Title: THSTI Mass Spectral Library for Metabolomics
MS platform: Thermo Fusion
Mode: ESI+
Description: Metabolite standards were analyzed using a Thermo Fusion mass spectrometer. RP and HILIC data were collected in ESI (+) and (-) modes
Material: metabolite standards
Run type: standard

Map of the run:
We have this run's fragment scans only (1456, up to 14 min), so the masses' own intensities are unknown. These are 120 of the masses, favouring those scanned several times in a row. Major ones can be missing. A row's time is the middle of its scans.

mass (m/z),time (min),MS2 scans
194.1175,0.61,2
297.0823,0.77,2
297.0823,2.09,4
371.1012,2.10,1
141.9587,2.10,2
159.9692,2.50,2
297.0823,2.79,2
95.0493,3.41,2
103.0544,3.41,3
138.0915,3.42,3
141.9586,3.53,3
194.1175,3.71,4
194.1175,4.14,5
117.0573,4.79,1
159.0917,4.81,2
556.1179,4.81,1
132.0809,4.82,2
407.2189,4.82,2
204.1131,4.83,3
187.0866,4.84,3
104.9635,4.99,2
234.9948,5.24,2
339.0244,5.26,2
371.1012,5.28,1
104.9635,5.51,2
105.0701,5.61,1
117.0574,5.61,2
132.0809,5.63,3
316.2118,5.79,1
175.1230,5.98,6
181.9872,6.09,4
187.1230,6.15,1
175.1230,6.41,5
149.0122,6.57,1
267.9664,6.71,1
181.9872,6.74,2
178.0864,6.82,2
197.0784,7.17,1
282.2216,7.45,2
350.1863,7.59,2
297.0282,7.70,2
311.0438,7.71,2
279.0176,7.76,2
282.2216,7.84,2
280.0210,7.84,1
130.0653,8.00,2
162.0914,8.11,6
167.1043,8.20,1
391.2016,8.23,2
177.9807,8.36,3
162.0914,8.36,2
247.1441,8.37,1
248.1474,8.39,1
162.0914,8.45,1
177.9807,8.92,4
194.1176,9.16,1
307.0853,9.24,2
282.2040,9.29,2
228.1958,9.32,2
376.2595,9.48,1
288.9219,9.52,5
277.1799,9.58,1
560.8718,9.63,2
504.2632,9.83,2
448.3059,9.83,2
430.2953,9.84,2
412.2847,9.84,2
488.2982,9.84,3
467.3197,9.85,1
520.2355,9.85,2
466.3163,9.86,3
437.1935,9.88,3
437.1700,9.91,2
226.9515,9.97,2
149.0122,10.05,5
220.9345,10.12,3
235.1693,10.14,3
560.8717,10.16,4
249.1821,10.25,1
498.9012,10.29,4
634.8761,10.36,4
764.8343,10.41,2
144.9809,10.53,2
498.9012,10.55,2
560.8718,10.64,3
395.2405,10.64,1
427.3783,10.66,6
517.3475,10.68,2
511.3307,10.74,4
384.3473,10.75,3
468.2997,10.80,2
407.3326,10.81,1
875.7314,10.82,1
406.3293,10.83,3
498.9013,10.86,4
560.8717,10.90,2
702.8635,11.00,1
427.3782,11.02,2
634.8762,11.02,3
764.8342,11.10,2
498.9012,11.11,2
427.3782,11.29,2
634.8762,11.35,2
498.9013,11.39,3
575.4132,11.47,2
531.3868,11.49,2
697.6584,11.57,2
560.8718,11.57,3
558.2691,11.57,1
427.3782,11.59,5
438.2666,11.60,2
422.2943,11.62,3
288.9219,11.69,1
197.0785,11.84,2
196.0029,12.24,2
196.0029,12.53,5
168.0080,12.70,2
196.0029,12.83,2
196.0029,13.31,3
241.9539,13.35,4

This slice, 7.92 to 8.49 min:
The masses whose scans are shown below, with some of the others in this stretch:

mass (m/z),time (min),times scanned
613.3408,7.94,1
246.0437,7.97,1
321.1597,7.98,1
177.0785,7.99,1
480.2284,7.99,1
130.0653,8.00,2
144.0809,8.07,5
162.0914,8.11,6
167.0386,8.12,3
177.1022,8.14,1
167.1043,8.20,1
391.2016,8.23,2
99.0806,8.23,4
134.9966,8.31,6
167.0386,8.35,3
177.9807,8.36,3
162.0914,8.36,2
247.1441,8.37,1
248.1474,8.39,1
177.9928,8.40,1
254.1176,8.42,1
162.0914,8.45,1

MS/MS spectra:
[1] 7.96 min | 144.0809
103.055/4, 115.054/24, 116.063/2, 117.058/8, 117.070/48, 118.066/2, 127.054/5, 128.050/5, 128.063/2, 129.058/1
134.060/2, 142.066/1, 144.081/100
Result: The ion is C10H10N+.
Fragment ions:
  144.081 C10H10N+ (precursor)
  128.050 C9H6N+ (loss of CH4)
  127.054 C10H7+ (loss of NH3)
  117.070 C9H9+ (loss of HCN)
  117.058 C8H7N+•
  115.054 C9H7+ (loss of CH3N)
  103.055 C8H7+ (loss of C2H3N)

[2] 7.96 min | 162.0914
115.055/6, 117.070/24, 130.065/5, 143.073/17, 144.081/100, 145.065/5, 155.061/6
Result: C10H12NO+; most likely C10H11NO as [M+H]+. No structure assigned.
Candidates for C10H11NO [M+H]+, with the chance of each:
  Indole-3-ethanol, OCCc1c[nH]c2ccccc12 0.32
  2-(2H-isoindol-5-yl)ethanol, OCCc1ccc2c[nH]cc2c1 0.03
  something else 0.65
Fragment ions:
  145.065 C10H9O+ (loss of NH3)
  144.081 C10H10N+ (loss of H2O)
  143.073 C10H9N+•
  130.065 C9H8N+ (loss of CH4O)
  117.070 C9H9+ (loss of CH3NO)
  115.055 C9H7+ (loss of CH5NO)

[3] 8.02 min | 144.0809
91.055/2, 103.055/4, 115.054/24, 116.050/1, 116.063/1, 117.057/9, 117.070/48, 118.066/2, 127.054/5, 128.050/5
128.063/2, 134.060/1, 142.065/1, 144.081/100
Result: The ion is C10H10N+.
Fragment ions:
  144.081 C10H10N+ (precursor)
  128.050 C9H6N+ (loss of CH4)
  127.054 C10H7+ (loss of NH3)
  117.070 C9H9+ (loss of HCN)
  117.057 C8H7N+•
  115.054 C9H7+ (loss of CH3N)
  103.055 C8H7+ (loss of C2H3N)
  91.055 C7H7+ (loss of C3H3N)

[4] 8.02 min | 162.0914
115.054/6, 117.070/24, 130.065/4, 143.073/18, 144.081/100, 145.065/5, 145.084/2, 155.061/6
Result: C10H12NO+; most likely C10H11NO as [M+H]+. No structure assigned.
Candidates for C10H11NO [M+H]+, with the chance of each:
  Indole-3-ethanol, OCCc1c[nH]c2ccccc12 0.32
  2-(2H-isoindol-5-yl)ethanol, OCCc1ccc2c[nH]cc2c1 0.03
  something else 0.65
Fragment ions:
  145.065 C10H9O+ (loss of NH3)
  144.081 C10H10N+ (loss of H2O)
  143.073 C10H9N+•
  130.065 C9H8N+ (loss of CH4O)
  117.070 C9H9+ (loss of CH3NO)
  115.054 C9H7+ (loss of CH5NO)

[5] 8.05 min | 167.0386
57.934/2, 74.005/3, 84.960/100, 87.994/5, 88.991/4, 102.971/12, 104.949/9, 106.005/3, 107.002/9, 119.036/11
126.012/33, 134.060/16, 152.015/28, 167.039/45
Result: The ion is C6H7N4S+.

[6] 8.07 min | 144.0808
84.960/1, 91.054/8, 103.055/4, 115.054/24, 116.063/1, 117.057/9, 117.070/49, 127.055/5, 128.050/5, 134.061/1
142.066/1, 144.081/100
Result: The ion is C10H10N+.
Fragment ions:
  144.081 C10H10N+ (precursor)
  128.050 C9H6N+ (loss of CH4)
  127.055 C10H7+ (loss of NH3)
  117.070 C9H9+ (loss of HCN)
  117.057 C8H7N+•
  115.054 C9H7+ (loss of CH3N)
  103.055 C8H7+ (loss of C2H3N)
  91.054 C7H7+ (loss of C3H3N)

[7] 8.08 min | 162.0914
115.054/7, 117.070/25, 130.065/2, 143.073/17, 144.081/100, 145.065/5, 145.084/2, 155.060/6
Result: Putatively Indole-3-ethanol (C10H11NO, [M+H]+): OCCc1c[nH]c2ccccc12 The isomer Dereplicator Identification - Pediculine (CC1C=C(CO)c2ccncc21) fits about as well.
Fragment ions:
  144.081 C10H10N+ (loss of H2O)
  143.073 C10H9N+•
  130.065 C9H8N+ (loss of CH4O)
  117.070 C9H9+ (loss of CH3NO)
  115.054 C9H7+ (loss of CH5NO)

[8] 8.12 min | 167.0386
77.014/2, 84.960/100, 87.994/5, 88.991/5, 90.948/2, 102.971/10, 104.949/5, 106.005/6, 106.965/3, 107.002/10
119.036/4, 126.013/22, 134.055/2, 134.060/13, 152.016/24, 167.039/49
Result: Ion formula probably C6H7N4S+. The call may need more than this one scan. Some main peaks are unassigned, so the spectrum may be mixed.

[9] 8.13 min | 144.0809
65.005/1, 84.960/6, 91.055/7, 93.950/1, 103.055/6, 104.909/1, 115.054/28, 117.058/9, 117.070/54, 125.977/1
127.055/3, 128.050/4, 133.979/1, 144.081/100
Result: The ion is C10H10N+.
Fragment ions:
  144.081 C10H10N+ (precursor)
  128.050 C9H6N+ (loss of CH4)
  127.055 C10H7+ (loss of NH3)
  117.070 C9H9+ (loss of HCN)
  117.058 C8H7N+•
  115.054 C9H7+ (loss of CH3N)
  103.055 C8H7+ (loss of C2H3N)
  91.055 C7H7+ (loss of C3H3N)

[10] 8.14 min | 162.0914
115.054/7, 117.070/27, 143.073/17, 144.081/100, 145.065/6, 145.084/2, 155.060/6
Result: C10H12NO+; most likely C10H11NO as [M+H]+. No structure assigned. Class: Indoles and derivatives.
Candidates for C10H11NO [M+H]+, with the chance of each:
  Indole-3-ethanol, OCCc1c[nH]c2ccccc12 0.31
  2-(2H-isoindol-5-yl)ethanol, OCCc1ccc2c[nH]cc2c1 0.03
  something else 0.66
Fragment ions:
  145.065 C10H9O+ (loss of NH3)
  144.081 C10H10N+ (loss of H2O)
  143.073 C10H9N+•
  117.070 C9H9+ (loss of CH3NO)
  115.054 C9H7+ (loss of CH5NO)

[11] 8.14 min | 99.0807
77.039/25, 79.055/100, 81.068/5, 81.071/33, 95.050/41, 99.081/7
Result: C6H11O+; most likely C6H10O as [M+H]+. No structure assigned.

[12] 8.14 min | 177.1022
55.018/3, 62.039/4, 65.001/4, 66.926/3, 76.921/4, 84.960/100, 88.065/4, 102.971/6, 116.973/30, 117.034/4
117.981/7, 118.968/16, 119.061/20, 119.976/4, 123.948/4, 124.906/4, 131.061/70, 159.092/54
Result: C10H13N2O+; most likely C10H12N2O as [M+H]+. No structure assigned. Some main peaks are unassigned, so the spectrum may be mixed.

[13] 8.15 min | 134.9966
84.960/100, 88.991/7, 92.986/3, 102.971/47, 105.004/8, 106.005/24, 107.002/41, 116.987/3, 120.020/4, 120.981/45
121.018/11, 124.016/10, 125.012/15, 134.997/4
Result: Probably not a sample metabolite as such: calcium adduct ion, CaC2H7O4+.

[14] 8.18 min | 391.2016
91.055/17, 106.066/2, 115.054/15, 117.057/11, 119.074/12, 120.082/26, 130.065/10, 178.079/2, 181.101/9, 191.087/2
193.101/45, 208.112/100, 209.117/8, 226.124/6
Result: C24H27N2O3+; most likely C24H26N2O3 as [M+H]+. No structure assigned.
Candidates for C24H26N2O3 [M+H]+, with the chance of each:
  COc1ccc(C)cc1NC(=O)C(NCC(O)c1ccccc1)c1ccccc1 0.25
  O=C(O)C(Cc1ccccc1)NC(c1ccccc1)C(Cc1ccccc1)NO (in silico) 0.05
  something else 0.70
Fragment ions:
  208.112 C15H14N+
  193.101 C15H13+
  181.101 C14H13+
  130.065 C9H8N+
  120.082 C8H10N+
  119.074 C8H9N+•
  117.057 C8H7N+•
  115.054 C9H7+
  91.055 C7H7+

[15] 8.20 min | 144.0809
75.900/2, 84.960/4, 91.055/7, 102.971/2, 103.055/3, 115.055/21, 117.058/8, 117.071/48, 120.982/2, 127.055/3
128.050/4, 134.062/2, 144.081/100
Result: The ion is C10H10N+.
Fragment ions:
  144.081 C10H10N+ (precursor)
  128.050 C9H6N+ (loss of CH4)
  127.055 C10H7+ (loss of NH3)
  117.071 C9H9+ (loss of HCN)
  117.058 C8H7N+•
  115.055 C9H7+ (loss of CH3N)
  103.055 C8H7+ (loss of C2H3N)
  91.055 C7H7+ (loss of C3H3N)

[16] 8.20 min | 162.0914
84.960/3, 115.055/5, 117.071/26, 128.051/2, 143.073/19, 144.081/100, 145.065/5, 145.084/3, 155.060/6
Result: C10H12NO+; most likely C10H11NO as [M+H]+. No structure assigned.
Candidates for C10H11NO [M+H]+, with the chance of each:
  Indole-3-ethanol, OCCc1c[nH]c2ccccc12 0.32
  2-(2H-isoindol-5-yl)ethanol, OCCc1ccc2c[nH]cc2c1 0.03
  something else 0.65
Fragment ions:
  145.065 C10H9O+ (loss of NH3)
  144.081 C10H10N+ (loss of H2O)
  143.073 C10H9N+•
  117.071 C9H9+ (loss of CH3NO)
  115.055 C9H7+ (loss of CH5NO)

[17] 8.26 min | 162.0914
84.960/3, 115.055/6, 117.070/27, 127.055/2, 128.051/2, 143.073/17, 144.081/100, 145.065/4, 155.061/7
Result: C10H12NO+; most likely C10H11NO as [M+H]+. No structure assigned.
Candidates for C10H11NO [M+H]+, with the chance of each:
  Indole-3-ethanol, OCCc1c[nH]c2ccccc12 0.32
  2-(2H-isoindol-5-yl)ethanol, OCCc1ccc2c[nH]cc2c1 0.03
  something else 0.65
Fragment ions:
  144.081 C10H10N+ (loss of H2O)
  143.073 C10H9N+•
  117.070 C9H9+ (loss of CH3NO)
  115.055 C9H7+ (loss of CH5NO)

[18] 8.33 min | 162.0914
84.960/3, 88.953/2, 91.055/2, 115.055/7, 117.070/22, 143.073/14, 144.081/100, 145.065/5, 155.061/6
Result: C10H12NO+; most likely C10H11NO as [M+H]+. No structure assigned. Class: Indoles and derivatives.
Candidates for C10H11NO [M+H]+, with the chance of each:
  Indole-3-ethanol, OCCc1c[nH]c2ccccc12 0.32
  2-(2H-isoindol-5-yl)ethanol, OCCc1ccc2c[nH]cc2c1 0.03
  something else 0.65
Fragment ions:
  145.065 C10H9O+ (loss of NH3)
  144.081 C10H10N+ (loss of H2O)
  143.073 C10H9N+•
  117.070 C9H9+ (loss of CH3NO)
  115.055 C9H7+ (loss of CH5NO)

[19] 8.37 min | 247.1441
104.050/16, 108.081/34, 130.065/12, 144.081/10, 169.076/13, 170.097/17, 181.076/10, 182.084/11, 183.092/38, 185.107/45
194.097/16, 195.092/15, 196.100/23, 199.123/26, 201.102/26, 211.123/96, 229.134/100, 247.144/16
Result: The ion is C14H19N2O2+.
Fragment ions:
  247.144 C14H19N2O2+ (precursor)
  229.134 C14H17N2O+ (loss of H2O)
  211.123 C14H15N2+ (loss of 2 H2O)
  201.102 C12H13N2O+ (loss of C2H6O)
  199.123 C13H15N2+ (loss of CH4O2)
  196.100 C13H12N2+•
  195.092 C13H11N2+
  194.097 C14H12N+ (loss of 2 H2O + NH3)
  185.107 C12H13N2+ (loss of C2H6O2)
  183.092 C12H11N2+
  182.084 C12H10N2+•
  181.076 C12H9N2+
  170.097 C12H12N+ (loss of C2H7NO2)
  169.076 C11H9N2+
  144.081 C10H10N+
  130.065 C9H8N+
  108.081 C7H10N+
  104.050 C7H6N+

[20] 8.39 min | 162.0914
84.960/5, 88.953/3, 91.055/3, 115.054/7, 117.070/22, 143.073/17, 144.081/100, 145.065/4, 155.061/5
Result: C10H12NO+; most likely C10H11NO as [M+H]+. No structure assigned. Class: Indoles and derivatives.
Candidates for C10H11NO [M+H]+, with the chance of each:
  Indole-3-ethanol, OCCc1c[nH]c2ccccc12 0.31
  2-(2H-isoindol-5-yl)ethanol, OCCc1ccc2c[nH]cc2c1 0.03
  something else 0.66
Fragment ions:
  145.065 C10H9O+ (loss of NH3)
  144.081 C10H10N+ (loss of H2O)
  143.073 C10H9N+•
  117.070 C9H9+ (loss of CH3NO)
  115.054 C9H7+ (loss of CH5NO)

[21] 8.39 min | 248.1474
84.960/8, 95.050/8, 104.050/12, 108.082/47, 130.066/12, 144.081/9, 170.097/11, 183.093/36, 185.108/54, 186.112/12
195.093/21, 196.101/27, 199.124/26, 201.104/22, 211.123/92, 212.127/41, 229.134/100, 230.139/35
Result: The ion is C14H19N2O2+. The selected precursor is its M+1 isotope peak.

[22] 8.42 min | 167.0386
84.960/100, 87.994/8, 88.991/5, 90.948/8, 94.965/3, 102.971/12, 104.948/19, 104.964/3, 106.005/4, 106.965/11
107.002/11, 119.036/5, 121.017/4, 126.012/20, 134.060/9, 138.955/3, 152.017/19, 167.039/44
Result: The ion is C6H7N4S+. Some main peaks are unassigned, so the spectrum may be mixed.

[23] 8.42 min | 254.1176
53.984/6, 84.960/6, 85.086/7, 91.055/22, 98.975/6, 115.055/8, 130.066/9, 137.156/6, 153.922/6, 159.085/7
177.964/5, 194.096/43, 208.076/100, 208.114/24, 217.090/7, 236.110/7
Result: The ion is C16H16NO2+.
Fragment ions:
  208.076 C14H10NO+ (loss of C2H6O)
  194.096 C14H12N+ (loss of C2H4O2)
  130.066 C9H8N+
  115.055 C9H7+
  91.055 C7H7+

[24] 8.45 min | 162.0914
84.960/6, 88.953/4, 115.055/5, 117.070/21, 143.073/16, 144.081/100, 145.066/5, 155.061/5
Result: C10H12NO+; most likely C10H11NO as [M+H]+. No structure assigned. Class: Indoles and derivatives.
Candidates for C10H11NO [M+H]+, with the chance of each:
  Indole-3-ethanol, OCCc1c[nH]c2ccccc12 0.31
  2-(2H-isoindol-5-yl)ethanol, OCCc1ccc2c[nH]cc2c1 0.03
  something else 0.66
Fragment ions:
  145.066 C10H9O+ (loss of NH3)
  144.081 C10H10N+ (loss of H2O)
  143.073 C10H9N+•
  117.070 C9H9+ (loss of CH3NO)
  115.055 C9H7+ (loss of CH5NO)

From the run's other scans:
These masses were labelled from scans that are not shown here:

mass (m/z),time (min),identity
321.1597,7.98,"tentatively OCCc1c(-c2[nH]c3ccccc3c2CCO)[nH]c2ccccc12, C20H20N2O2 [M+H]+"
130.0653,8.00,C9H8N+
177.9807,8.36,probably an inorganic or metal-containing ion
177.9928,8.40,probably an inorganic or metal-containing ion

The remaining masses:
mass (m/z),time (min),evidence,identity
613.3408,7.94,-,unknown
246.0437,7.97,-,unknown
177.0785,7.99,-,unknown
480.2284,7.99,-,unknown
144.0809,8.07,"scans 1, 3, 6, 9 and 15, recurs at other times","C10H10N+ (perhaps background, or a peak's tail)"
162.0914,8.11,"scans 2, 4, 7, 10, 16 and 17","putatively Indole-3-ethanol or an isomer, C10H11NO [M+H]+"
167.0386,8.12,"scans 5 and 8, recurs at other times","probably C6H7N4S+ (perhaps background, or a peak's tail)"
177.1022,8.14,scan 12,probably C10H12N2O [M+H]+ (the spectrum may be mixed)
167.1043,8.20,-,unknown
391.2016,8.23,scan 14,probably C24H26N2O3 [M+H]+
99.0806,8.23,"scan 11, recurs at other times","probably C6H10O [M+H]+ (perhaps background, or a peak's tail)"
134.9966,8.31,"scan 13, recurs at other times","probably a calcium adduct ion (perhaps background, or a peak's tail)"
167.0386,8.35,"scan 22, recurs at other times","probably C6H7N4S+ (the spectrum may be mixed) (perhaps background, or a peak's tail)"
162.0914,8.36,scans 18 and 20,probably C10H11NO [M+H]+
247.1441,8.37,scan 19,C14H19N2O2+
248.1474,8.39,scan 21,perhaps an isotope peak of C14H19N2O2+
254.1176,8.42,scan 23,C16H16NO2+
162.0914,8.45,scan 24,probably C10H11NO [M+H]+